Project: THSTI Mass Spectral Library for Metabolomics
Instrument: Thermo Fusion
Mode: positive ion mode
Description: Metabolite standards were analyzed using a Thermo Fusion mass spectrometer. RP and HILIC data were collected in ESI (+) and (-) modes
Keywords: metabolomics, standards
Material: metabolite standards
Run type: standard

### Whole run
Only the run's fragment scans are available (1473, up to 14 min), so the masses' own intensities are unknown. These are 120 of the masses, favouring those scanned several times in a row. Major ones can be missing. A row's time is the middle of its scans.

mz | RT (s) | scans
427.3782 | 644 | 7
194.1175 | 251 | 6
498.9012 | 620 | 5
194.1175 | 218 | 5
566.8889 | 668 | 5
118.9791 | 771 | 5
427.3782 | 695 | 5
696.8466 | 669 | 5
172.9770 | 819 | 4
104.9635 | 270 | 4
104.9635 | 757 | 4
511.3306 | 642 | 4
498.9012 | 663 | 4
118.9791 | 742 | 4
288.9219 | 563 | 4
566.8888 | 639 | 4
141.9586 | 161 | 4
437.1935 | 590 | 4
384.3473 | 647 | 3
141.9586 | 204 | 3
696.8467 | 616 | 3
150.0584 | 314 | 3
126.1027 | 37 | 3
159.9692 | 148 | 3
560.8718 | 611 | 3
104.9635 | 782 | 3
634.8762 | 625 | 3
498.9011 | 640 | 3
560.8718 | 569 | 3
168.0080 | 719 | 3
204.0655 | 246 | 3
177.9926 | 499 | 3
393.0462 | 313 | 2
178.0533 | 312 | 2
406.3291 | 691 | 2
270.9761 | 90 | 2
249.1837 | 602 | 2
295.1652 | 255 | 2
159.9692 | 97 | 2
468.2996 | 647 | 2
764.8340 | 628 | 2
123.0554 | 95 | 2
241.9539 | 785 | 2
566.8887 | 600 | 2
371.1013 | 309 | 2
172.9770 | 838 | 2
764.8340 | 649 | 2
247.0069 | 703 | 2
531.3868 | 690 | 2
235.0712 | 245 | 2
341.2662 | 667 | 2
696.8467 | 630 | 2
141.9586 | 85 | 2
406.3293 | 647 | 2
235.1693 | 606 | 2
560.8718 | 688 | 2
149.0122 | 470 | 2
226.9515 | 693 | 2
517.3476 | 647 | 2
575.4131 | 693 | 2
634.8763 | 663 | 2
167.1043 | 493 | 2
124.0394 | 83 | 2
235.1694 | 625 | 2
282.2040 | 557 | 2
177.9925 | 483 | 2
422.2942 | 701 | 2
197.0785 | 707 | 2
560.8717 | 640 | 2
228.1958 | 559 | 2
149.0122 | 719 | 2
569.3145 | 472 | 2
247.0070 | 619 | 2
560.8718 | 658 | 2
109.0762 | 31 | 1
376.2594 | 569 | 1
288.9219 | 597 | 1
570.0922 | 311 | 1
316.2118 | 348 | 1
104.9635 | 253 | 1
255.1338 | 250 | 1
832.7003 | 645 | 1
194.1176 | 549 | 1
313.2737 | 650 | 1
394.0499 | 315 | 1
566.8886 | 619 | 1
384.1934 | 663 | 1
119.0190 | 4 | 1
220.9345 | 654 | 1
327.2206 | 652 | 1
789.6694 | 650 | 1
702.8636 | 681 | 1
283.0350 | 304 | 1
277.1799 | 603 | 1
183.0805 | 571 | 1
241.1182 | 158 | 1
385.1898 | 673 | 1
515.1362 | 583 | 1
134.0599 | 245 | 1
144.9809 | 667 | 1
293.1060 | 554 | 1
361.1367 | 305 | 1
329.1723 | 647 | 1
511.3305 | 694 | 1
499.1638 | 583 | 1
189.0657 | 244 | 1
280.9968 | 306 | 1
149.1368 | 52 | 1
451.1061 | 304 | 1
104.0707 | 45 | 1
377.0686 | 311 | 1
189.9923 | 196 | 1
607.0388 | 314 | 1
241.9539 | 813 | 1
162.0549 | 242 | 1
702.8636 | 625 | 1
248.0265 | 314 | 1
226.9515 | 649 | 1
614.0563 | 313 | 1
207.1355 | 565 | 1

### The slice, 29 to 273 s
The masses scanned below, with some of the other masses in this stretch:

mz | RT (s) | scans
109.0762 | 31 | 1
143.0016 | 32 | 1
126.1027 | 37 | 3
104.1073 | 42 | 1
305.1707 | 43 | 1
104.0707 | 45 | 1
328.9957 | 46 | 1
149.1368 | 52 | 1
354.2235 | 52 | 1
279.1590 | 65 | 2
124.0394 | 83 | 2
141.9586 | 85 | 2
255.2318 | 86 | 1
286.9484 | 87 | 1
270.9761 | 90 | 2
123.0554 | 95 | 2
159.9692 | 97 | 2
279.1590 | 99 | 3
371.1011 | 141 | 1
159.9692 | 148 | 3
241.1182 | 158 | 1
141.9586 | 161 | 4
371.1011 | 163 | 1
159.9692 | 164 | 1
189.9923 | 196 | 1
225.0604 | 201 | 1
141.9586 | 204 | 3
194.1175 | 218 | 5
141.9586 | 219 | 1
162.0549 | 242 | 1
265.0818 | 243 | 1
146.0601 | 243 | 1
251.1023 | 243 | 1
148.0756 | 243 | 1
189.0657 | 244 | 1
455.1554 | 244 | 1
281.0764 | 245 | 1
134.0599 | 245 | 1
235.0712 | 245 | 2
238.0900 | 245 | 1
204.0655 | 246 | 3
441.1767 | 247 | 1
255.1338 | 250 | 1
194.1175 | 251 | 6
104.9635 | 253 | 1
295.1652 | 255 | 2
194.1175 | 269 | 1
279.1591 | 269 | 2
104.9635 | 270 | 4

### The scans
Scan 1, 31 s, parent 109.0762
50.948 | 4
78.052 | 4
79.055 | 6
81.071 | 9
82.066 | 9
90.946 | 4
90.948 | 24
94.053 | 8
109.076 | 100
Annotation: C6H9N2+; most likely C6H8N2 as [M+H]+. No structure assigned.

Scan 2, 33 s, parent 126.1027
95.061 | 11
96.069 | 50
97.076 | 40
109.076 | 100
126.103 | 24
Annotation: The ion is C6H12N3+.
Assigned peaks:
- m/z 126.103 C6H12N3+ (precursor)
- m/z 109.076 C6H9N2+ (loss of NH3)
- m/z 97.076 C5H9N2+ (loss of CH3N)
- m/z 95.061 C5H7N2+ (loss of CH5N)

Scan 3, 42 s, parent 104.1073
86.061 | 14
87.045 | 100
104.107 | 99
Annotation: Tentative composition C5H14NO+. Possibly formed in the source. Much of the strong signal is not assigned to this ion.

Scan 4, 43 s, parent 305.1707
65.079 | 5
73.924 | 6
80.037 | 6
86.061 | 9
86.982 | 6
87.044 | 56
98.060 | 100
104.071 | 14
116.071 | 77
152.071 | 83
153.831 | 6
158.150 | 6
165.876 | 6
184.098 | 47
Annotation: Candidate ion formulas, none certain: C13H25N2O6+ 0.78. Top candidate: [M+H]+ of C13H24N2O6. If C13H25N2O6+: assigned ions: 152.071 C8H10NO2+, 116.071 C5H10NO2+, 104.071 C4H10NO2+, 98.060 C5H8NO+, 87.044 C4H7O2+, 86.061 C4H8NO+.

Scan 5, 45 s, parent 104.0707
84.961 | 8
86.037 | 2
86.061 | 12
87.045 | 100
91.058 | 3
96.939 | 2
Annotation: Tentatively gamma-Aminobutyric acid, NCCCC(=O)O (C4H9NO2, [M+H]+).
Assigned peaks:
- m/z 87.045 C4H7O2+ (loss of NH3)
- m/z 86.061 C4H8NO+ (loss of H2O)
Structure candidates for C4H9NO2 [M+H]+, most likely first:
- gamma-Aminobutyric acid, NCCCC(=O)O 0.61
- not listed 0.39

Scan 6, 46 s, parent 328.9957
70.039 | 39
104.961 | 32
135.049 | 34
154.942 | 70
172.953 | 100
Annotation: Reads as inorganic or metal-containing ion.

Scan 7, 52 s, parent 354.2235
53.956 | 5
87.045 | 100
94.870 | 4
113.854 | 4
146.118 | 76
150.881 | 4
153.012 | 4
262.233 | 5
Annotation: By mass alone: 146.118 C7H16NO2+, 87.045 C4H7O2+.

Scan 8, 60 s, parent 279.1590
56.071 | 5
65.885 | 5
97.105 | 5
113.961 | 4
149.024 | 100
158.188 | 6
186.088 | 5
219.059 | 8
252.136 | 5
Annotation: C16H23O4+; most likely C16H22O4 as [M+H]+. No structure assigned.
Assigned peaks:
- m/z 149.024 C8H5O3+

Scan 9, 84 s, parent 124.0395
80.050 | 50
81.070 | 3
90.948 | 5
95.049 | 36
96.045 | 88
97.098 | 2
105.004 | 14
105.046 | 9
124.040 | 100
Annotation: Tentatively nicotinic acid, O=C(O)c1cccnc1 (C6H5NO2, [M+H]+).
Assigned peaks:
- m/z 124.040 C6H6NO2+ (precursor)
- m/z 96.045 C5H6NO+ (loss of CO)
- m/z 80.050 C5H6N+ (loss of CO2)
Structure candidates for C6H5NO2 [M+H]+, most likely first:
- nicotinic acid, O=C(O)c1cccnc1 0.70
- Isonicotinic acid, O=C(O)c1ccncc1 0.09
- not listed 0.21

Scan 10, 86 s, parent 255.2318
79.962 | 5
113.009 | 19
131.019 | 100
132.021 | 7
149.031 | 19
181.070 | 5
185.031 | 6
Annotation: Tentative composition C16H31O2+. Much of the strong signal is not assigned to this ion.

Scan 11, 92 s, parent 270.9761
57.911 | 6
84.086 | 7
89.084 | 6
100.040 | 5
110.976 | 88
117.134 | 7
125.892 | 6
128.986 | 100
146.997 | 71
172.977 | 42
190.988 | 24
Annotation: Reads as inorganic or metal-containing ion.

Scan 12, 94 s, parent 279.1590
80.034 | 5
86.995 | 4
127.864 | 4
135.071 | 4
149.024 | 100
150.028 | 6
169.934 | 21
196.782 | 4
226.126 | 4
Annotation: C16H23O4+; most likely C16H22O4 as [M+H]+. No structure assigned.
Assigned peaks:
- m/z 149.024 C8H5O3+

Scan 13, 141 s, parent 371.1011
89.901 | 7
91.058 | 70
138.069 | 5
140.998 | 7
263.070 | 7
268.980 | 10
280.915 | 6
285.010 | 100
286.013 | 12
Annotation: Reads as siloxane background ion.

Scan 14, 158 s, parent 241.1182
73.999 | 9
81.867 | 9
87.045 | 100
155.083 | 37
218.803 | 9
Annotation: C11H17N2O4+; most likely C11H16N2O4 as [M+H]+. No structure assigned.
Assigned peaks:
- m/z 155.083 C7H11N2O2+ (loss of C4H6O2)
- m/z 87.045 C4H7O2+

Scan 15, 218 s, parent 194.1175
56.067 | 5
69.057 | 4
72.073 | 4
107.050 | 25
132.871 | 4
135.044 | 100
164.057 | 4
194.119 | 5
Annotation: The ion is C11H16NO2+.
Assigned peaks:
- m/z 194.119 C11H16NO2+ (precursor)
- m/z 135.044 C8H7O2+ (loss of C3H9N)
- m/z 107.050 C7H7O+ (loss of C4H9NO)

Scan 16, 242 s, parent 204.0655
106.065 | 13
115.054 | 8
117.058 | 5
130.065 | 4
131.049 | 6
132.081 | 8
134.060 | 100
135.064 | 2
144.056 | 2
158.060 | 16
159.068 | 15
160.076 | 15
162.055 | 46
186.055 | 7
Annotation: The ion is C11H10NO3+.
Assigned peaks:
- m/z 186.055 C11H8NO2+ (loss of H2O)
- m/z 162.055 C9H8NO2+ (loss of C2H2O)
- m/z 160.076 C10H10NO+ (loss of CO2)
- m/z 159.068 C10H9NO+•
- m/z 158.060 C10H8NO+ (loss of CH2O2)
- m/z 134.060 C8H8NO+ (loss of C3H2O2)
- m/z 132.081 C9H10N+ (loss of C2O3)
- m/z 131.049 C9H7O+ (loss of C2H3NO2)
- m/z 130.065 C9H8N+ (loss of C2H2O3)
- m/z 115.054 C9H7+ (loss of C2H3NO3)
- m/z 106.065 C7H8N+ (loss of C4H2O3)

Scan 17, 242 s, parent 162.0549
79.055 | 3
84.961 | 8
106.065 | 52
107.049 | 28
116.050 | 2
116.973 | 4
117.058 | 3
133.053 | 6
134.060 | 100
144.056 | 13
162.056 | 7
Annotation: The ion is C9H8NO2+.
Assigned peaks:
- m/z 162.056 C9H8NO2+ (precursor)
- m/z 134.060 C8H8NO+ (loss of CO)
- m/z 107.049 C7H7O+ (loss of C2HNO)
- m/z 106.065 C7H8N+ (loss of C2O2)

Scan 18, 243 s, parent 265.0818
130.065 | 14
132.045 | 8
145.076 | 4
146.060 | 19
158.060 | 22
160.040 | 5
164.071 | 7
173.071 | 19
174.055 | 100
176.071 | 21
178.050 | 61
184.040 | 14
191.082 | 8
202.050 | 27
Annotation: C12H13N2O5+; most likely C12H12N2O5 as [M+H]+. No structure assigned.
Assigned peaks:
- m/z 202.050 C11H8NO3+ (loss of CH5NO2)
- m/z 191.082 C10H11N2O2+ (loss of C2H2O3)
- m/z 184.040 C11H6NO2+
- m/z 178.050 C9H8NO3+ (loss of C3H5NO2)
- m/z 176.071 C10H10NO2+ (loss of C2H3NO3)
- m/z 174.055 C10H8NO2+ (loss of C2H5NO3)
- m/z 173.071 C10H9N2O+ (loss of C2H4O4)
- m/z 164.071 C9H10NO2+
- m/z 160.040 C9H6NO2+
- m/z 158.060 C10H8NO+
- m/z 146.060 C9H8NO+
- m/z 145.076 C9H9N2+
- m/z 132.045 C8H6NO+
- m/z 130.065 C9H8N+

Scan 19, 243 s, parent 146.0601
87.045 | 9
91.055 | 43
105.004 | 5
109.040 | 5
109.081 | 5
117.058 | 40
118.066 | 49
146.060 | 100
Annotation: The ion is C9H8NO+.
Assigned peaks:
- m/z 146.060 C9H8NO+ (precursor)
- m/z 118.066 C8H8N+ (loss of CO)
- m/z 117.058 C8H7N+•
- m/z 91.055 C7H7+ (loss of C2HNO)

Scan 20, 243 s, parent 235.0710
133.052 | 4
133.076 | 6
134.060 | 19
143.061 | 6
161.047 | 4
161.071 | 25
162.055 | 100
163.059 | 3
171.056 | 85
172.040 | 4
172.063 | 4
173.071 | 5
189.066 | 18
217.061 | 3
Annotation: The ion is C11H11N2O4+.
Assigned peaks:
- m/z 189.066 C10H9N2O2+ (loss of CH2O2)
- m/z 173.071 C10H9N2O+ (loss of CH2O3)
- m/z 171.056 C10H7N2O+ (loss of CH2O2 + H2O)
- m/z 162.055 C9H8NO2+ (loss of C2H3NO2)
- m/z 161.071 C9H9N2O+ (loss of C2H2O3)
- m/z 143.061 C9H7N2+ (loss of C2H4O4)
- m/z 134.060 C8H8NO+
- m/z 133.076 C8H9N2+

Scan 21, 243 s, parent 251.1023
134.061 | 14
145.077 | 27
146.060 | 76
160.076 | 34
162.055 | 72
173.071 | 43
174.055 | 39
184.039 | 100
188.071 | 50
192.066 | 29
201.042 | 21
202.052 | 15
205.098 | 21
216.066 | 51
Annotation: C12H15N2O4+; most likely C12H14N2O4 as [M+H]+. No structure assigned.
Assigned peaks:
- m/z 216.066 C12H10NO3+ (loss of H2O + NH3)
- m/z 205.098 C11H13N2O2+ (loss of CH2O2)
- m/z 201.042 C11H7NO3+•
- m/z 192.066 C10H10NO3+ (loss of C2H5NO)
- m/z 188.071 C11H10NO2+ (loss of CH5NO2)
- m/z 184.039 C11H6NO2+
- m/z 174.055 C10H8NO2+ (loss of C2H7NO2)
- m/z 173.071 C10H9N2O+ (loss of C2H6O3)
- m/z 162.055 C9H8NO2+ (loss of C3H7NO2)
- m/z 160.076 C10H10NO+ (loss of C2H5NO3)
- m/z 146.060 C9H8NO+
- m/z 145.077 C9H9N2+
- m/z 134.061 C8H8NO+

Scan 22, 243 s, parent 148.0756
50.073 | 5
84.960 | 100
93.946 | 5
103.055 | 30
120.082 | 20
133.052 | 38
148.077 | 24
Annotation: The ion is C9H10NO+.

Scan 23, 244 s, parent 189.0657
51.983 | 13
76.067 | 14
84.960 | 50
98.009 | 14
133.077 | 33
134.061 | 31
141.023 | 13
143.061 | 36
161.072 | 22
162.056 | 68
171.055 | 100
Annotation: C10H9N2O2+; most likely C10H8N2O2 as [M+H]+. No structure assigned.
Assigned peaks:
- m/z 171.055 C10H7N2O+ (loss of H2O)
- m/z 161.072 C9H9N2O+ (loss of CO)
- m/z 143.061 C9H7N2+ (loss of CH2O2)
- m/z 134.061 C8H8NO+ (loss of C2HNO)
- m/z 133.077 C8H9N2+ (loss of C2O2)

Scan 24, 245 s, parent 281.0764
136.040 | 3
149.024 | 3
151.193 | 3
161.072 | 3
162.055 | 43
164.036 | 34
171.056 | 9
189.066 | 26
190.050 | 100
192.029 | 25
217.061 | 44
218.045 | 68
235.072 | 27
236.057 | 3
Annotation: Mass differences fit CH2O2 to 235.072, CH2O2 + H2O to 217.061. Candidate ion formulas, none certain: C12H13N2O6+ 0.86. Top candidate: [M+H]+ of C12H12N2O6. If C12H13N2O6+: assigned ions: 235.072 C11H11N2O4+, 218.045 C11H8NO4+, 217.061 C11H9N2O3+, 192.029 C9H6NO4+, 190.050 C10H8NO3+, 189.066 C10H9N2O2+, 171.056 C10H7N2O+, 162.055 C9H8NO2+.

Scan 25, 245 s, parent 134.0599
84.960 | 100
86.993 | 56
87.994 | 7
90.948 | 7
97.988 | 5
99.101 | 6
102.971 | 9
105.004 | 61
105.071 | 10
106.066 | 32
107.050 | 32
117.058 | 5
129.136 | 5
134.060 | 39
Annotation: The ion is C8H8NO+. Possibly formed in the source. Much of the strong signal is not assigned to this ion.

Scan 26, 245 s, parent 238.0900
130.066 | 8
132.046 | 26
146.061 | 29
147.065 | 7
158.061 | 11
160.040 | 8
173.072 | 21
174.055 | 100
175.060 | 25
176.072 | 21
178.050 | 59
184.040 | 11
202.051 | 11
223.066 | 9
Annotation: By mass alone: 130.066 C9H8N+.

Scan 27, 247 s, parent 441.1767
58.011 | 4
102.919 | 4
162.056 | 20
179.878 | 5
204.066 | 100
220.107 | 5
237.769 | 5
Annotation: Tentative composition C22H25N4O6+.
Assigned peaks:
- m/z 204.066 C11H10NO3+

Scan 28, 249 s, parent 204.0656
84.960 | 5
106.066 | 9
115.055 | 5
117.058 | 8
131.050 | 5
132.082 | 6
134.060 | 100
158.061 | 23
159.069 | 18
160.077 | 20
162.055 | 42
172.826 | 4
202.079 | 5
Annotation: The ion is C11H10NO3+.
Assigned peaks:
- m/z 162.055 C9H8NO2+ (loss of C2H2O)
- m/z 159.069 C10H9NO+•
- m/z 158.061 C10H8NO+ (loss of CH2O2)
- m/z 134.060 C8H8NO+ (loss of C3H2O2)
- m/z 132.082 C9H10N+ (loss of C2O3)
- m/z 131.050 C9H7O+ (loss of C2H3NO2)
- m/z 115.055 C9H7+ (loss of C2H3NO3)
- m/z 106.066 C7H8N+ (loss of C4H2O3)

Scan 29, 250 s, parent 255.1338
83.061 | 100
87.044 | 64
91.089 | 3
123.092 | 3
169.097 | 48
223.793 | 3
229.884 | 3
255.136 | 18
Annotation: By mass alone: 169.097 C8H13N2O2+, 87.044 C4H7O2+.

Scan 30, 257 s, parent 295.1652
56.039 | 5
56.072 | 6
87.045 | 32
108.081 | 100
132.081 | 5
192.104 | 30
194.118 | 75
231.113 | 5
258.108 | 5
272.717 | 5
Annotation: By mass alone: 132.081 C9H10N+, 108.081 C7H10N+.

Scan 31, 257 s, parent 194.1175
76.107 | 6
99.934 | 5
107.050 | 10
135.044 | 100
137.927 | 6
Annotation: The ion is C11H16NO2+.
Assigned peaks:
- m/z 135.044 C8H7O2+ (loss of C3H9N)
- m/z 107.050 C7H7O+ (loss of C4H9NO)

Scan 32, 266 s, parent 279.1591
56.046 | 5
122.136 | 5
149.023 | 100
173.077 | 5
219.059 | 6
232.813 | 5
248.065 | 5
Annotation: C16H23O4+; most likely C16H22O4 as [M+H]+. No structure assigned.
Assigned peaks:
- m/z 149.023 C8H5O3+
Structure candidates for C16H22O4 [M+H]+, most likely first:
- Dibutyl phthalate, CCCCOC(=O)c1ccccc1C(=O)OCCCC 0.35
- Diisobutyl phthalate, CC(C)COC(=O)c1ccccc1C(=O)OCC(C)C 0.07
- Octyl hydrogen phthalate, CCCCCCCCOC(=O)c1ccccc1C(=O)O 0.06
- MEHP, CCCCC(CC)COC(=O)c1ccccc1C(=O)O 0.04
- not listed 0.48

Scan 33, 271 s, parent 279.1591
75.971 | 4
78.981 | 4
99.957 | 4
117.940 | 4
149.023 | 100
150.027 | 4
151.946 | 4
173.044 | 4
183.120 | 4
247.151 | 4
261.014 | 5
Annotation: C16H23O4+; most likely C16H22O4 as [M+H]+. No structure assigned. Class: Benzene and substituted derivatives.
Assigned peaks:
- m/z 149.023 C8H5O3+

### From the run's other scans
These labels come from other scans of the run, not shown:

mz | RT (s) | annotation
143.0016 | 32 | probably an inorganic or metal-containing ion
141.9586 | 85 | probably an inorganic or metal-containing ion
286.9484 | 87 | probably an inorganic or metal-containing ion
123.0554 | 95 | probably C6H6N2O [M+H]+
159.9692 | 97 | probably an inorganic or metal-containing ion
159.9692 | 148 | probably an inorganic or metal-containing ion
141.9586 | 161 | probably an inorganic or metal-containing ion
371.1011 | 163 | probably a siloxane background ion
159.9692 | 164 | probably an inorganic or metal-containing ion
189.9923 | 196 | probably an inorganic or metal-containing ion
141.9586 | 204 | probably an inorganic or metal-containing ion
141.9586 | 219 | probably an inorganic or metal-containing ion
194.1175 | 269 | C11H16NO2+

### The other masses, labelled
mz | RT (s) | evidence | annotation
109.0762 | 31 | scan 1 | probably C6H8N2 [M+H]+
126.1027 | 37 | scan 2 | C6H12N3+
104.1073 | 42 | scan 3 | tentatively C5H14NO+ (the spectrum may be mixed)
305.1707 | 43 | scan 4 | unlabelled
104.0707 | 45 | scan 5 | tentatively gamma-Aminobutyric acid, C4H9NO2 [M+H]+
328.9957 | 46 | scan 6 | probably an inorganic or metal-containing ion
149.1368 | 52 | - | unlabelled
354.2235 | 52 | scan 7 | unlabelled
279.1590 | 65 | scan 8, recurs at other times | probably C16H22O4 [M+H]+ (perhaps background, or a peak's tail)
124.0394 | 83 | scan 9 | tentatively nicotinic acid, C6H5NO2 [M+H]+
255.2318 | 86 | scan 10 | tentatively C16H31O2+ (the spectrum may be mixed)
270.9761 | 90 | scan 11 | probably an inorganic or metal-containing ion
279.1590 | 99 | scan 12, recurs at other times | probably C16H22O4 [M+H]+ (perhaps background, or a peak's tail)
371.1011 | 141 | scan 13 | probably a siloxane background ion
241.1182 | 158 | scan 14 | probably C11H16N2O4 [M+H]+
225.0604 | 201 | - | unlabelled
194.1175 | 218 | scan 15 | C11H16NO2+
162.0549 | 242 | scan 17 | C9H8NO2+
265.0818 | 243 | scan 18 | probably C12H12N2O5 [M+H]+
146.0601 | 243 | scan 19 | C9H8NO+
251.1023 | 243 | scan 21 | probably C12H14N2O4 [M+H]+
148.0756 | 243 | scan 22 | probably C9H10NO+
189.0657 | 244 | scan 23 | probably C10H8N2O2 [M+H]+
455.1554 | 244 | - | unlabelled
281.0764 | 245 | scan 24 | unlabelled
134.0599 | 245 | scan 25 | probably C8H8NO+ (the spectrum may be mixed)
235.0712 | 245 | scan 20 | C11H11N2O4+
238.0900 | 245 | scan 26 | unlabelled
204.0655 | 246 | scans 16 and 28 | C11H10NO3+
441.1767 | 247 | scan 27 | tentatively C22H25N4O6+
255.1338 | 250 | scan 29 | unlabelled
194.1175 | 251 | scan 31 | C11H16NO2+
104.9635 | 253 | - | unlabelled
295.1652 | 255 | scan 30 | unlabelled
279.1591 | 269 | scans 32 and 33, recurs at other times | probably C16H22O4 [M+H]+ (perhaps background, or a peak's tail)
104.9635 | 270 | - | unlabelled